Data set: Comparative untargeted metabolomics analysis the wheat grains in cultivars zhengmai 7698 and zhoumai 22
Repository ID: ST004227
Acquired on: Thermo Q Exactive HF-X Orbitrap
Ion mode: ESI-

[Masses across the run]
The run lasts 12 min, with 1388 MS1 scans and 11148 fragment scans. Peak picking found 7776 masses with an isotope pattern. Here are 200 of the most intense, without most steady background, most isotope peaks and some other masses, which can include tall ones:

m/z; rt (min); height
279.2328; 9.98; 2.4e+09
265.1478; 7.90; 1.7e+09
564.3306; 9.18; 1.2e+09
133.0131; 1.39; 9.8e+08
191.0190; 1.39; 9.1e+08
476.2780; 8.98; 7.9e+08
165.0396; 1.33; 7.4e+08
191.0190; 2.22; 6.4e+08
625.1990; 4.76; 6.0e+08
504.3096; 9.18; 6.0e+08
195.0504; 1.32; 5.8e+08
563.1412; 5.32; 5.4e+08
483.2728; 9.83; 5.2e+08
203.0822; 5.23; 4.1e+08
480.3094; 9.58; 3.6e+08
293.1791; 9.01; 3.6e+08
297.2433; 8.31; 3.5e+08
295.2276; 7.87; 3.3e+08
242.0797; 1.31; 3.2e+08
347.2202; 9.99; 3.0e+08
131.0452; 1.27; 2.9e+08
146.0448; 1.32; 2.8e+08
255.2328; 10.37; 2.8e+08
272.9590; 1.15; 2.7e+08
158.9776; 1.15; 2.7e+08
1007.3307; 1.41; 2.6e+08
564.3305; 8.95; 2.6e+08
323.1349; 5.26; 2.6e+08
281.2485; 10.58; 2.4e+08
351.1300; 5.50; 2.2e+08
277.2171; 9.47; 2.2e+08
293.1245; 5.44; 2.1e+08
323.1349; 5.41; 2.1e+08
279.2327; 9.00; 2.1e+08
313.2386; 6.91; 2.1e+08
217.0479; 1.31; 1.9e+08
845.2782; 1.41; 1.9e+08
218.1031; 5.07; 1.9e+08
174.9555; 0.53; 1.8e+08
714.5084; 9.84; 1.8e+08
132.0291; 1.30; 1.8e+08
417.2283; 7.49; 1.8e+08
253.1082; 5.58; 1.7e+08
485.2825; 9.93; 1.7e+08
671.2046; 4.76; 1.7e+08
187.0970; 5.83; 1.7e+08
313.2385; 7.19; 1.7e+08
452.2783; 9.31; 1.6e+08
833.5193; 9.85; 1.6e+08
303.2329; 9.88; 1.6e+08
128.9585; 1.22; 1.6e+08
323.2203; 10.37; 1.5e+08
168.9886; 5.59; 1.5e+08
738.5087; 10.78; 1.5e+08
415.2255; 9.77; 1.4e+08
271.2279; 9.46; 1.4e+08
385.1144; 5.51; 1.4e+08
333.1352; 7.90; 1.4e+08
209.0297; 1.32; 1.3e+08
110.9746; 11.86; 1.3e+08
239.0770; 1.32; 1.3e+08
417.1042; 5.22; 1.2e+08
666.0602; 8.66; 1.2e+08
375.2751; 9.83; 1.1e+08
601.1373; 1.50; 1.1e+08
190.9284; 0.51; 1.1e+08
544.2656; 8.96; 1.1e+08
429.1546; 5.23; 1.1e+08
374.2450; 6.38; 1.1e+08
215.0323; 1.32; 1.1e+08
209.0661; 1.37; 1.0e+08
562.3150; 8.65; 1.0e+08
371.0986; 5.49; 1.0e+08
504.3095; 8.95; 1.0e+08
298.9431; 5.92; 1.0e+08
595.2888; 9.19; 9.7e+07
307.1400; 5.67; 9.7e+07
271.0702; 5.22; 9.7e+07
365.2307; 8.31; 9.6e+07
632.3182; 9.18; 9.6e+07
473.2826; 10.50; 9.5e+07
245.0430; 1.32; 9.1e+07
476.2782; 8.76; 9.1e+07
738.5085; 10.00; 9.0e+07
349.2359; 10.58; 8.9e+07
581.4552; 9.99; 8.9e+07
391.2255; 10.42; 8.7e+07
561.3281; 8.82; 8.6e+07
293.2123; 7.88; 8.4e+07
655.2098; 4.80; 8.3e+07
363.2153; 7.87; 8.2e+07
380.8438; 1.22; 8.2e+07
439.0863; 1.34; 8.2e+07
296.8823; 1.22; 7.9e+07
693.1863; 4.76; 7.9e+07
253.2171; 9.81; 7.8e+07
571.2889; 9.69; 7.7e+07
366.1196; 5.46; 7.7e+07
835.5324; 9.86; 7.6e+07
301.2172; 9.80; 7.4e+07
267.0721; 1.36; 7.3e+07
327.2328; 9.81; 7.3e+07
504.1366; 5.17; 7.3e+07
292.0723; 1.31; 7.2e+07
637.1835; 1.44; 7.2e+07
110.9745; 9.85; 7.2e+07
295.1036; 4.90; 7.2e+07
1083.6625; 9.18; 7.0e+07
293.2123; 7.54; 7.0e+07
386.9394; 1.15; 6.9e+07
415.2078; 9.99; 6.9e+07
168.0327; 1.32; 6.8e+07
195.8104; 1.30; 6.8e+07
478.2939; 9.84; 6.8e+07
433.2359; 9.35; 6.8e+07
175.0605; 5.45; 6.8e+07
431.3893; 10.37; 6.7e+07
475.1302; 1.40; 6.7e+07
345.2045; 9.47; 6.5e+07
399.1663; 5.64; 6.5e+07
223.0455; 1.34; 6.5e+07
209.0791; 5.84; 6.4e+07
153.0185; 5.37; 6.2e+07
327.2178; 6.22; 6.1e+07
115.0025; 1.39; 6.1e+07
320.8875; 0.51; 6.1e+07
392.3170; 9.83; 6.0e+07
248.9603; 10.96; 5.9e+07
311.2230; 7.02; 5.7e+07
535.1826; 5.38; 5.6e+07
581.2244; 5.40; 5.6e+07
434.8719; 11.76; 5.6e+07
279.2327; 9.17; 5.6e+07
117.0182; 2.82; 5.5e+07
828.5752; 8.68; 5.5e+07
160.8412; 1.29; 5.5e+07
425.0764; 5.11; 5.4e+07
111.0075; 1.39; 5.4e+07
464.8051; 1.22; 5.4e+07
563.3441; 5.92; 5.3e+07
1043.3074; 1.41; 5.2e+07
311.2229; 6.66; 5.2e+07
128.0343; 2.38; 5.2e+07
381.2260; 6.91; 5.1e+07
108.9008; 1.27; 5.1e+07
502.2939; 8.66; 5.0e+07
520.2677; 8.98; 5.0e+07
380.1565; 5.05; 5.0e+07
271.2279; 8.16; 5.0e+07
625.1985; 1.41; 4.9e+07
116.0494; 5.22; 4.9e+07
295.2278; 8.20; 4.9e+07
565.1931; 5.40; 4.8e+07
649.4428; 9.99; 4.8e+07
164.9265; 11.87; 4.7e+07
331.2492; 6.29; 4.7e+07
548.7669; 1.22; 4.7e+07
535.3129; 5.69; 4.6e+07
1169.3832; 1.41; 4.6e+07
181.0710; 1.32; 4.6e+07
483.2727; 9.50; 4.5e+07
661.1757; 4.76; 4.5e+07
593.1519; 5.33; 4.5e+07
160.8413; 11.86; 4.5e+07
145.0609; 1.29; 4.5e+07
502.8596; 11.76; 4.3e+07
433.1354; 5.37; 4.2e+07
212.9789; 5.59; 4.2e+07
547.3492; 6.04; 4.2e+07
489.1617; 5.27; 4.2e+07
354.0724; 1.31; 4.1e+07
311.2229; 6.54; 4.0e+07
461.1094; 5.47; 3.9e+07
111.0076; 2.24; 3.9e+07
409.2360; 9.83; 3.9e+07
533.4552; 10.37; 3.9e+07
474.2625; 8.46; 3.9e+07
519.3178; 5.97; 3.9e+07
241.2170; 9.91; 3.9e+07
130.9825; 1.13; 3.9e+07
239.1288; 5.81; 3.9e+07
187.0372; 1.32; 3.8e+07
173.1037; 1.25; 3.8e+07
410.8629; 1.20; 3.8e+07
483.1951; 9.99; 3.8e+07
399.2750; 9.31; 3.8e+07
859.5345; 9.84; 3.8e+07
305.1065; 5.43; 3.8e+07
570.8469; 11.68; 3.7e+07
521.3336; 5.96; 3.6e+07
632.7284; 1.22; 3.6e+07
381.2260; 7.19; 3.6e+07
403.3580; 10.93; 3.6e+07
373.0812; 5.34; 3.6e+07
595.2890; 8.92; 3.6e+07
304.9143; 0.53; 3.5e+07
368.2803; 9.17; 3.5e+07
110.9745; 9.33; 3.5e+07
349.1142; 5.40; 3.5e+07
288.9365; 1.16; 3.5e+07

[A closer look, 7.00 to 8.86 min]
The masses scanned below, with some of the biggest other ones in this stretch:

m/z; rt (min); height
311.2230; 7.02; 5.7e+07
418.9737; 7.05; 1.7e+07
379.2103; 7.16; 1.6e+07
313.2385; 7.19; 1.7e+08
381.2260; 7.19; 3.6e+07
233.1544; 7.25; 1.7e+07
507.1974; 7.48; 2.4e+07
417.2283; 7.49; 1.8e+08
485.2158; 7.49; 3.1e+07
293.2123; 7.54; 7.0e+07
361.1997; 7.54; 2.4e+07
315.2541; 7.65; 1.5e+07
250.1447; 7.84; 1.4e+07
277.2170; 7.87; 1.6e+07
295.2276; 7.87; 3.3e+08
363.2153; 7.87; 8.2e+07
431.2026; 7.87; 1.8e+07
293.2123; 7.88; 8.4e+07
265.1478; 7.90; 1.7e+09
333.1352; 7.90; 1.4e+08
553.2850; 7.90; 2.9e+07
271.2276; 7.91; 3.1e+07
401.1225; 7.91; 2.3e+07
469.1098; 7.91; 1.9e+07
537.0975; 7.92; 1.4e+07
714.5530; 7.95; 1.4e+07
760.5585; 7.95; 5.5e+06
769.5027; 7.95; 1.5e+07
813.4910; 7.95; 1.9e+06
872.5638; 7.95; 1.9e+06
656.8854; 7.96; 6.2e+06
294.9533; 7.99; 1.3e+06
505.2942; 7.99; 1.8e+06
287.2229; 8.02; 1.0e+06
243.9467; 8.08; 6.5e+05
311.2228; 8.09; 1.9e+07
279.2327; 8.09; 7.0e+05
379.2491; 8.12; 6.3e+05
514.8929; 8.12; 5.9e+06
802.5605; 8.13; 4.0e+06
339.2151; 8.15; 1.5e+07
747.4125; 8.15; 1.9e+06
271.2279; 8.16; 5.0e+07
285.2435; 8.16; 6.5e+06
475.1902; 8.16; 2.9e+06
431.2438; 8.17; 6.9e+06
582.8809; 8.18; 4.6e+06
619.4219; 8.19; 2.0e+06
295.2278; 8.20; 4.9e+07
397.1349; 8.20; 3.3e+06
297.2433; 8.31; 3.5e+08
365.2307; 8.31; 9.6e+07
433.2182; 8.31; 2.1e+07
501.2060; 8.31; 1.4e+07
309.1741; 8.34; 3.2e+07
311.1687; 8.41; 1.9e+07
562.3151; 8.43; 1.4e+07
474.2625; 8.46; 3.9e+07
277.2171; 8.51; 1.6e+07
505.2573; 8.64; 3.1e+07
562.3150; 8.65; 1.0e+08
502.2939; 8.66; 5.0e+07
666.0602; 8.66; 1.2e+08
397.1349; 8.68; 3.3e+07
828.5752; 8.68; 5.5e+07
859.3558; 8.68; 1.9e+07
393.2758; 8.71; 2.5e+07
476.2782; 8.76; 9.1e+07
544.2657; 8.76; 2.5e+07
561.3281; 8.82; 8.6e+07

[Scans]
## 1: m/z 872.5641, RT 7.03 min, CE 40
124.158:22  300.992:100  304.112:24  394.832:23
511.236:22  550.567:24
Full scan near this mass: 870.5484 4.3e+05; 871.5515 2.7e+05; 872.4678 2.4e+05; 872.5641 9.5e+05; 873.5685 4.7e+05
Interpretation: Ion formula probably C46H83NO12P-. This scan alone may not settle the call.

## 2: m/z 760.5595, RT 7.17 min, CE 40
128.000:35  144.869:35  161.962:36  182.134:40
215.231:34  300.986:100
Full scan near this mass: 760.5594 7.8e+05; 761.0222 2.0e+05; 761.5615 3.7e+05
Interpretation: Ion formula probably C41H78NO11-. This ion alone may not settle the call. Much of the strong signal is not assigned to this ion.

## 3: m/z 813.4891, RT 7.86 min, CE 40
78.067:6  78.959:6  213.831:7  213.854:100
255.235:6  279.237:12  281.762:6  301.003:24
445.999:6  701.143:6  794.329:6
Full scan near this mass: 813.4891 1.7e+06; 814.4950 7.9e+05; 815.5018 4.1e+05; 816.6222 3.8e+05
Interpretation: Ion formula probably C43H74O12P-. This ion alone may not settle the call. Much of the strong signal is not assigned to this ion.

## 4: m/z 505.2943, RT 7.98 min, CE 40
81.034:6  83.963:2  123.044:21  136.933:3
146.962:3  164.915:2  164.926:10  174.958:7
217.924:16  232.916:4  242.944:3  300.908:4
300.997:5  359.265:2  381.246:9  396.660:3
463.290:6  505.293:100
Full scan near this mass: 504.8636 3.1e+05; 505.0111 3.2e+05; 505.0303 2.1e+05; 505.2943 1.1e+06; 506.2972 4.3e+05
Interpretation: The ion is C30H42NaO5-. This ion alone may not settle the call.

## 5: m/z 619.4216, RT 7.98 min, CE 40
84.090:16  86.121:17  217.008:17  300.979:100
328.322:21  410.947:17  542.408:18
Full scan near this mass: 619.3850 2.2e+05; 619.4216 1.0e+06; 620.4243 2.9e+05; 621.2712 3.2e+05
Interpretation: Ion formula probably C36H59O8-. This scan alone may not settle the call. Much of the strong signal is not assigned to this ion.

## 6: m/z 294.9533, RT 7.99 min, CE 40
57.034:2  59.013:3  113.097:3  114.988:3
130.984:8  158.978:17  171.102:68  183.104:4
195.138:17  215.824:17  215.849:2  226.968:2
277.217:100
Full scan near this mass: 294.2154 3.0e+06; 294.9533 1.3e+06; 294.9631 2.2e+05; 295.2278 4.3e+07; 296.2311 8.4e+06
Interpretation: Likely inorganic or metal-containing ion. This scan alone may not settle the call. The spectrum may be mixed.

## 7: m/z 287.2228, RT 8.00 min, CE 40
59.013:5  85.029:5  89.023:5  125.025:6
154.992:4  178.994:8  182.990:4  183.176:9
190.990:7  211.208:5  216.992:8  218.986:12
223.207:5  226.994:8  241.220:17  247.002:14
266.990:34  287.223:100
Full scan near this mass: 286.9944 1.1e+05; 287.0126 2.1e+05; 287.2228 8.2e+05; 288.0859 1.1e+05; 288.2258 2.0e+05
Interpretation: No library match. Formula: undetermined.

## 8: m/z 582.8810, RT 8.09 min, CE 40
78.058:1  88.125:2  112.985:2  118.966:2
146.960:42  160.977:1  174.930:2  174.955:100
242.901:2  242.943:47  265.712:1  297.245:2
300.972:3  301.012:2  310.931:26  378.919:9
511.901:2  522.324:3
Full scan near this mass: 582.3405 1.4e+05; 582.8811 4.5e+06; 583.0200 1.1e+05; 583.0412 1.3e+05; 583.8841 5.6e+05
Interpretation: Likely inorganic or metal-containing ion.

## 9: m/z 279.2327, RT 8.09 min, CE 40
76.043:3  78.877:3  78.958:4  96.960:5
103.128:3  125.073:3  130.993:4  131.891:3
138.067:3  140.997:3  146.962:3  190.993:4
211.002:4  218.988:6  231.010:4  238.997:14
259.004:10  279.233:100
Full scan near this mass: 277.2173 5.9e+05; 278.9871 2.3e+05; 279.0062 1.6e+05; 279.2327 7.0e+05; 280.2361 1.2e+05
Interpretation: Ion formula probably C18H31O2-. This scan alone may not settle the call.

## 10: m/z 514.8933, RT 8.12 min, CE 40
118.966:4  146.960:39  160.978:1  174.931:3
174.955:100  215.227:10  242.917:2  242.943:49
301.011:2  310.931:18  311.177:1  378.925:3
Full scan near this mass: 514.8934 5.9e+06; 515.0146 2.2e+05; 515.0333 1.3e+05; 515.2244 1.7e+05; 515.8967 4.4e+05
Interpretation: Likely inorganic or metal-containing ion. This scan alone may not settle the call.

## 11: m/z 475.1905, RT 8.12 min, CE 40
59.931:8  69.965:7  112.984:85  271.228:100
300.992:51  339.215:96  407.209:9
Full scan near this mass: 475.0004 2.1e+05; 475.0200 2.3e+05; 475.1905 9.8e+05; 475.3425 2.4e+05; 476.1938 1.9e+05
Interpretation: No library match. Tentative formulas, best first: C25H32FN2O2S2- 0.19. The spectrum may be mixed.

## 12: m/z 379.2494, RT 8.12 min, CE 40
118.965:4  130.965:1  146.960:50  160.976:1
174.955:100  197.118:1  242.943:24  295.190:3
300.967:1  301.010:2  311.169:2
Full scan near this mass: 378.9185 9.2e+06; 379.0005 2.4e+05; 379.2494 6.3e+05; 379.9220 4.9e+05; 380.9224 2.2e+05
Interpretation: Ion formula probably C22H35O5-. Much of the strong signal is not assigned to this ion. The spectrum may be mixed.

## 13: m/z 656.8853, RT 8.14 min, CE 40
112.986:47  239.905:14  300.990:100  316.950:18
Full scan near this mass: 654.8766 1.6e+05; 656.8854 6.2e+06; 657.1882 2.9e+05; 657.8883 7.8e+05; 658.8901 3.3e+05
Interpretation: Likely inorganic or metal-containing ion. This scan alone may not settle the call.

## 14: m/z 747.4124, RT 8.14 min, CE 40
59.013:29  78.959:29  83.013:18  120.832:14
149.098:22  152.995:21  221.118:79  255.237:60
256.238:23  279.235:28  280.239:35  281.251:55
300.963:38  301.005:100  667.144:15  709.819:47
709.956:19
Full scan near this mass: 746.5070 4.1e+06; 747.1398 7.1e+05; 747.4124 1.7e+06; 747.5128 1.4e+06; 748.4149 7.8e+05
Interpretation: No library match. Formula: undetermined. The spectrum may be mixed.

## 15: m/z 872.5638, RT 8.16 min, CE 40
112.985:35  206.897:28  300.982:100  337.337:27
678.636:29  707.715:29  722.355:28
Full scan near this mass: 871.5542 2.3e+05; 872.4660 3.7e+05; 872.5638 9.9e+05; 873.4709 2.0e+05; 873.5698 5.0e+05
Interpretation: Ion formula probably C46H83NO12P-. This ion alone may not settle the call. Much of the strong signal is not assigned to this ion.

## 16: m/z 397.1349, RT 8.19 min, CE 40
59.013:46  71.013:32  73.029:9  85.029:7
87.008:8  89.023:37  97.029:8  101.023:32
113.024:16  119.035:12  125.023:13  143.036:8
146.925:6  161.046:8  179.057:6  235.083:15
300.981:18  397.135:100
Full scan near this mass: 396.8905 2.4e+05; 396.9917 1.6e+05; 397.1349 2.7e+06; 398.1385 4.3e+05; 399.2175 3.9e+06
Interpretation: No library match. Formula: undetermined. Precursor loses C12H20O10 to 73.029.

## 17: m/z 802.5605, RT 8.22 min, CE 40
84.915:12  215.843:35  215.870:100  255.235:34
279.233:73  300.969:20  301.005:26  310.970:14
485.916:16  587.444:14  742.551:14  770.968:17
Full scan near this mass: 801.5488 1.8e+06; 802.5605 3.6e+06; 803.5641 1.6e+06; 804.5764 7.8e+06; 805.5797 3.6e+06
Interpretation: The ion is C43H81NO10P-. Much of the strong signal is not assigned to this ion.

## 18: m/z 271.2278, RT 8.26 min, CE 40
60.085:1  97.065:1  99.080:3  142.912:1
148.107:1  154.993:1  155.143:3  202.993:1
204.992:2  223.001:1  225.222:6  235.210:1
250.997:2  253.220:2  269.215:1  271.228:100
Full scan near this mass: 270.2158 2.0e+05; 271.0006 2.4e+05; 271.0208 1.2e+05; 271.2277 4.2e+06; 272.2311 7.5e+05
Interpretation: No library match. Tentative formulas, best first: C16H31O3- 0.93. Assuming C16H31O3-: fragment formulas: 225.222 C15H29O-, 155.143 C10H19O-, 99.080 C6H11O-, 97.065 C6H9O-. Precursor loses CH2O2 to 225.222.

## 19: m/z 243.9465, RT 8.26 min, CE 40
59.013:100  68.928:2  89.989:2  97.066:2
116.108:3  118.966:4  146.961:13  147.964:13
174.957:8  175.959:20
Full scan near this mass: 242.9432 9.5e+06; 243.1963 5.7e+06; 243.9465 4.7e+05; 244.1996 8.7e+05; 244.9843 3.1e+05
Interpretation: Likely inorganic or metal-containing ion. This scan alone may not settle the call. The spectrum may be mixed.

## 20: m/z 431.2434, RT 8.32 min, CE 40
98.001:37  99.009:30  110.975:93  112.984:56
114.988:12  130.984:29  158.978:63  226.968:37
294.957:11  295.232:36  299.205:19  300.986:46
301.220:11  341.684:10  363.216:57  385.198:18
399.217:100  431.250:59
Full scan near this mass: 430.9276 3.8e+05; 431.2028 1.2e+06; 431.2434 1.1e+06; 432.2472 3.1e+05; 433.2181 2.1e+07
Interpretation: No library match. Formula: undetermined. The spectrum may be mixed.

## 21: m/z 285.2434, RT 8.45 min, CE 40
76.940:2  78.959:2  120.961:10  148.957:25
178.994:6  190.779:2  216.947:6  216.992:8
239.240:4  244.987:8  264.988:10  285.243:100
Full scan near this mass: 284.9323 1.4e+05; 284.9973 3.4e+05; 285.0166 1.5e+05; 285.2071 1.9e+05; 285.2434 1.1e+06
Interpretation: Ion formula probably C17H33O3-. The call may need more than this one scan.

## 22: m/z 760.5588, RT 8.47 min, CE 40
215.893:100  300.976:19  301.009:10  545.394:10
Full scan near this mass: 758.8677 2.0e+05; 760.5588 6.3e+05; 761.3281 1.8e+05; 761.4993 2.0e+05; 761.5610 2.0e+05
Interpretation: Ion formula probably C41H78NO11-. This ion alone may not settle the call. Much of the strong signal is not assigned to this ion.

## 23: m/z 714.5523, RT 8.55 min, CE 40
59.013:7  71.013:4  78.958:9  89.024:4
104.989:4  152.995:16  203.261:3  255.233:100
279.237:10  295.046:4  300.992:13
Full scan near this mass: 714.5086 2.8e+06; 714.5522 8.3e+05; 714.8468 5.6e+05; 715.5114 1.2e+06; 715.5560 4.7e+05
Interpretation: Ion formula probably C40H76NO9-. This scan alone may not settle the call. The spectrum may be mixed.

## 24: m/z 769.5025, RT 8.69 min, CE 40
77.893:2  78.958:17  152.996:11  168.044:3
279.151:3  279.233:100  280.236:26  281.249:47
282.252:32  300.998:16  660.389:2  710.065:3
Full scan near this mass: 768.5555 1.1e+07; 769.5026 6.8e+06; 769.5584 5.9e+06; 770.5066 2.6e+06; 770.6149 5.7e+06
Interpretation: The ion is C42H74O10P-.

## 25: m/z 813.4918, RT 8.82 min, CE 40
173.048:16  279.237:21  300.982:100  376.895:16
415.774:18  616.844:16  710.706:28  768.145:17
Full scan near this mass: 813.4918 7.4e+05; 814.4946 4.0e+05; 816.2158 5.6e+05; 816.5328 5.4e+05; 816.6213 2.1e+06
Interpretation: Ion formula probably C43H74O12P-. Much of the strong signal is not assigned to this ion.

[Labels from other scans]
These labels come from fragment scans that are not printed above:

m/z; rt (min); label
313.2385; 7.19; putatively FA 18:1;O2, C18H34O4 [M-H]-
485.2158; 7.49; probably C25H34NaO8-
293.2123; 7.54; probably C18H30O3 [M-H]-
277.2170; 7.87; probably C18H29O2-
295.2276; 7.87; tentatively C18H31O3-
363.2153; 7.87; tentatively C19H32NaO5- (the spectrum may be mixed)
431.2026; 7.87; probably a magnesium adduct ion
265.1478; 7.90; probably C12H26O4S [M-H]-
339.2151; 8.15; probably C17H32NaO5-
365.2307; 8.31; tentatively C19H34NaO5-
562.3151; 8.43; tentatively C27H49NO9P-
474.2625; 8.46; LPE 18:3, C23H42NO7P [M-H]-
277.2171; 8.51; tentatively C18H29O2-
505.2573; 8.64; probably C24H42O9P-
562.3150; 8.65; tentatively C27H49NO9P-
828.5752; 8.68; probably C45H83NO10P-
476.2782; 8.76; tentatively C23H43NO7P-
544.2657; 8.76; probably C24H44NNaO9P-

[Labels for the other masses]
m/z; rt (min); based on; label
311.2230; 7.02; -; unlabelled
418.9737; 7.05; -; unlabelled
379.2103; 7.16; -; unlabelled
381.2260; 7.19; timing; probably [M-H+HCOONa]- of the molecule that gives 313.2385 (putatively FA 18:1;O2)
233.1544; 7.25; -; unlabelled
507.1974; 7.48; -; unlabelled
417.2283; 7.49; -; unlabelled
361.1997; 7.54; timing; probably [M-H+HCOONa]- of the molecule that gives 293.2123 (C18H30O3)
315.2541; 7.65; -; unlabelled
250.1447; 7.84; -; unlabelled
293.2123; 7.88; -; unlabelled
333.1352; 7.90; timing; probably [M-H+HCOONa]- of the molecule that gives 265.1478 (C12H26O4S)
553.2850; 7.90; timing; probably [2M+Na-2H]- of the molecule that gives 265.1478 (C12H26O4S)
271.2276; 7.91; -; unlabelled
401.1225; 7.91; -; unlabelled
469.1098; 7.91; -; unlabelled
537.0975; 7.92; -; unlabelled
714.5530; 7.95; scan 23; tentatively C40H76NO9- (the spectrum may be mixed)
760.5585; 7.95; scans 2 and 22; tentatively C41H78NO11- (the spectrum may be mixed)
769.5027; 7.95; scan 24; probably C42H74O10P-
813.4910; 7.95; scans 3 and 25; tentatively C43H74O12P- (the spectrum may be mixed)
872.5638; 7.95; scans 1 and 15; tentatively C46H83NO12P-
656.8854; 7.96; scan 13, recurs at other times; probably an inorganic or metal-containing ion (perhaps background, or a peak's tail)
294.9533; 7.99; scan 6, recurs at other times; probably an inorganic or metal-containing ion (perhaps background, or a peak's tail)
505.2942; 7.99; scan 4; probably C30H42NaO5-
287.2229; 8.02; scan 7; unlabelled
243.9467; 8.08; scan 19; probably an inorganic or metal-containing ion
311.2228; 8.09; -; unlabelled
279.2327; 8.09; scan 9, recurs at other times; tentatively C18H31O2- (perhaps background, or a peak's tail)
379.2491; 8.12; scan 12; tentatively C22H35O5- (the spectrum may be mixed)
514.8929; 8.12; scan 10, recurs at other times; probably an inorganic or metal-containing ion (perhaps background, or a peak's tail)
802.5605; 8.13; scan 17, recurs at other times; probably C43H81NO10P- (the spectrum may be mixed) (perhaps background, or a peak's tail)
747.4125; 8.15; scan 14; unlabelled
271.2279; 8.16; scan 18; unlabelled
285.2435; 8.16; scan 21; tentatively C17H33O3-
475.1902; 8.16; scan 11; unlabelled
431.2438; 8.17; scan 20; unlabelled
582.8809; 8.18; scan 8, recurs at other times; probably an inorganic or metal-containing ion (perhaps background, or a peak's tail)
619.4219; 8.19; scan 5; tentatively C36H59O8- (the spectrum may be mixed)
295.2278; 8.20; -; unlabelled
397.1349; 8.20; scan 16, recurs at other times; unlabelled (perhaps background, or a peak's tail)
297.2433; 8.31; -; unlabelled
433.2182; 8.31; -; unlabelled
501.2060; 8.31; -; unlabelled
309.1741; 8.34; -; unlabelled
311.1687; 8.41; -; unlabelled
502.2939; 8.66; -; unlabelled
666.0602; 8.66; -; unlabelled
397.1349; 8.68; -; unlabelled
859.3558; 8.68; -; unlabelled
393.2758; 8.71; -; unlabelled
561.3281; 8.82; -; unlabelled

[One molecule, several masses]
- At 7.19 min, 2 masses probably come from one molecule, putatively FA 18:1;O2 (C18H34O4): 313.2385 [M-H]- and 381.2260 [M-H+HCOONa]-.
- At 7.54 min, 2 masses probably come from one molecule, C18H30O3: 293.2123 [M-H]- and 361.1997 [M-H+HCOONa]-.
- At 7.90 min, 3 masses probably come from one molecule, C12H26O4S: 265.1478 [M-H]-, 333.1352 [M-H+HCOONa]- and 553.2850 [2M+Na-2H]-.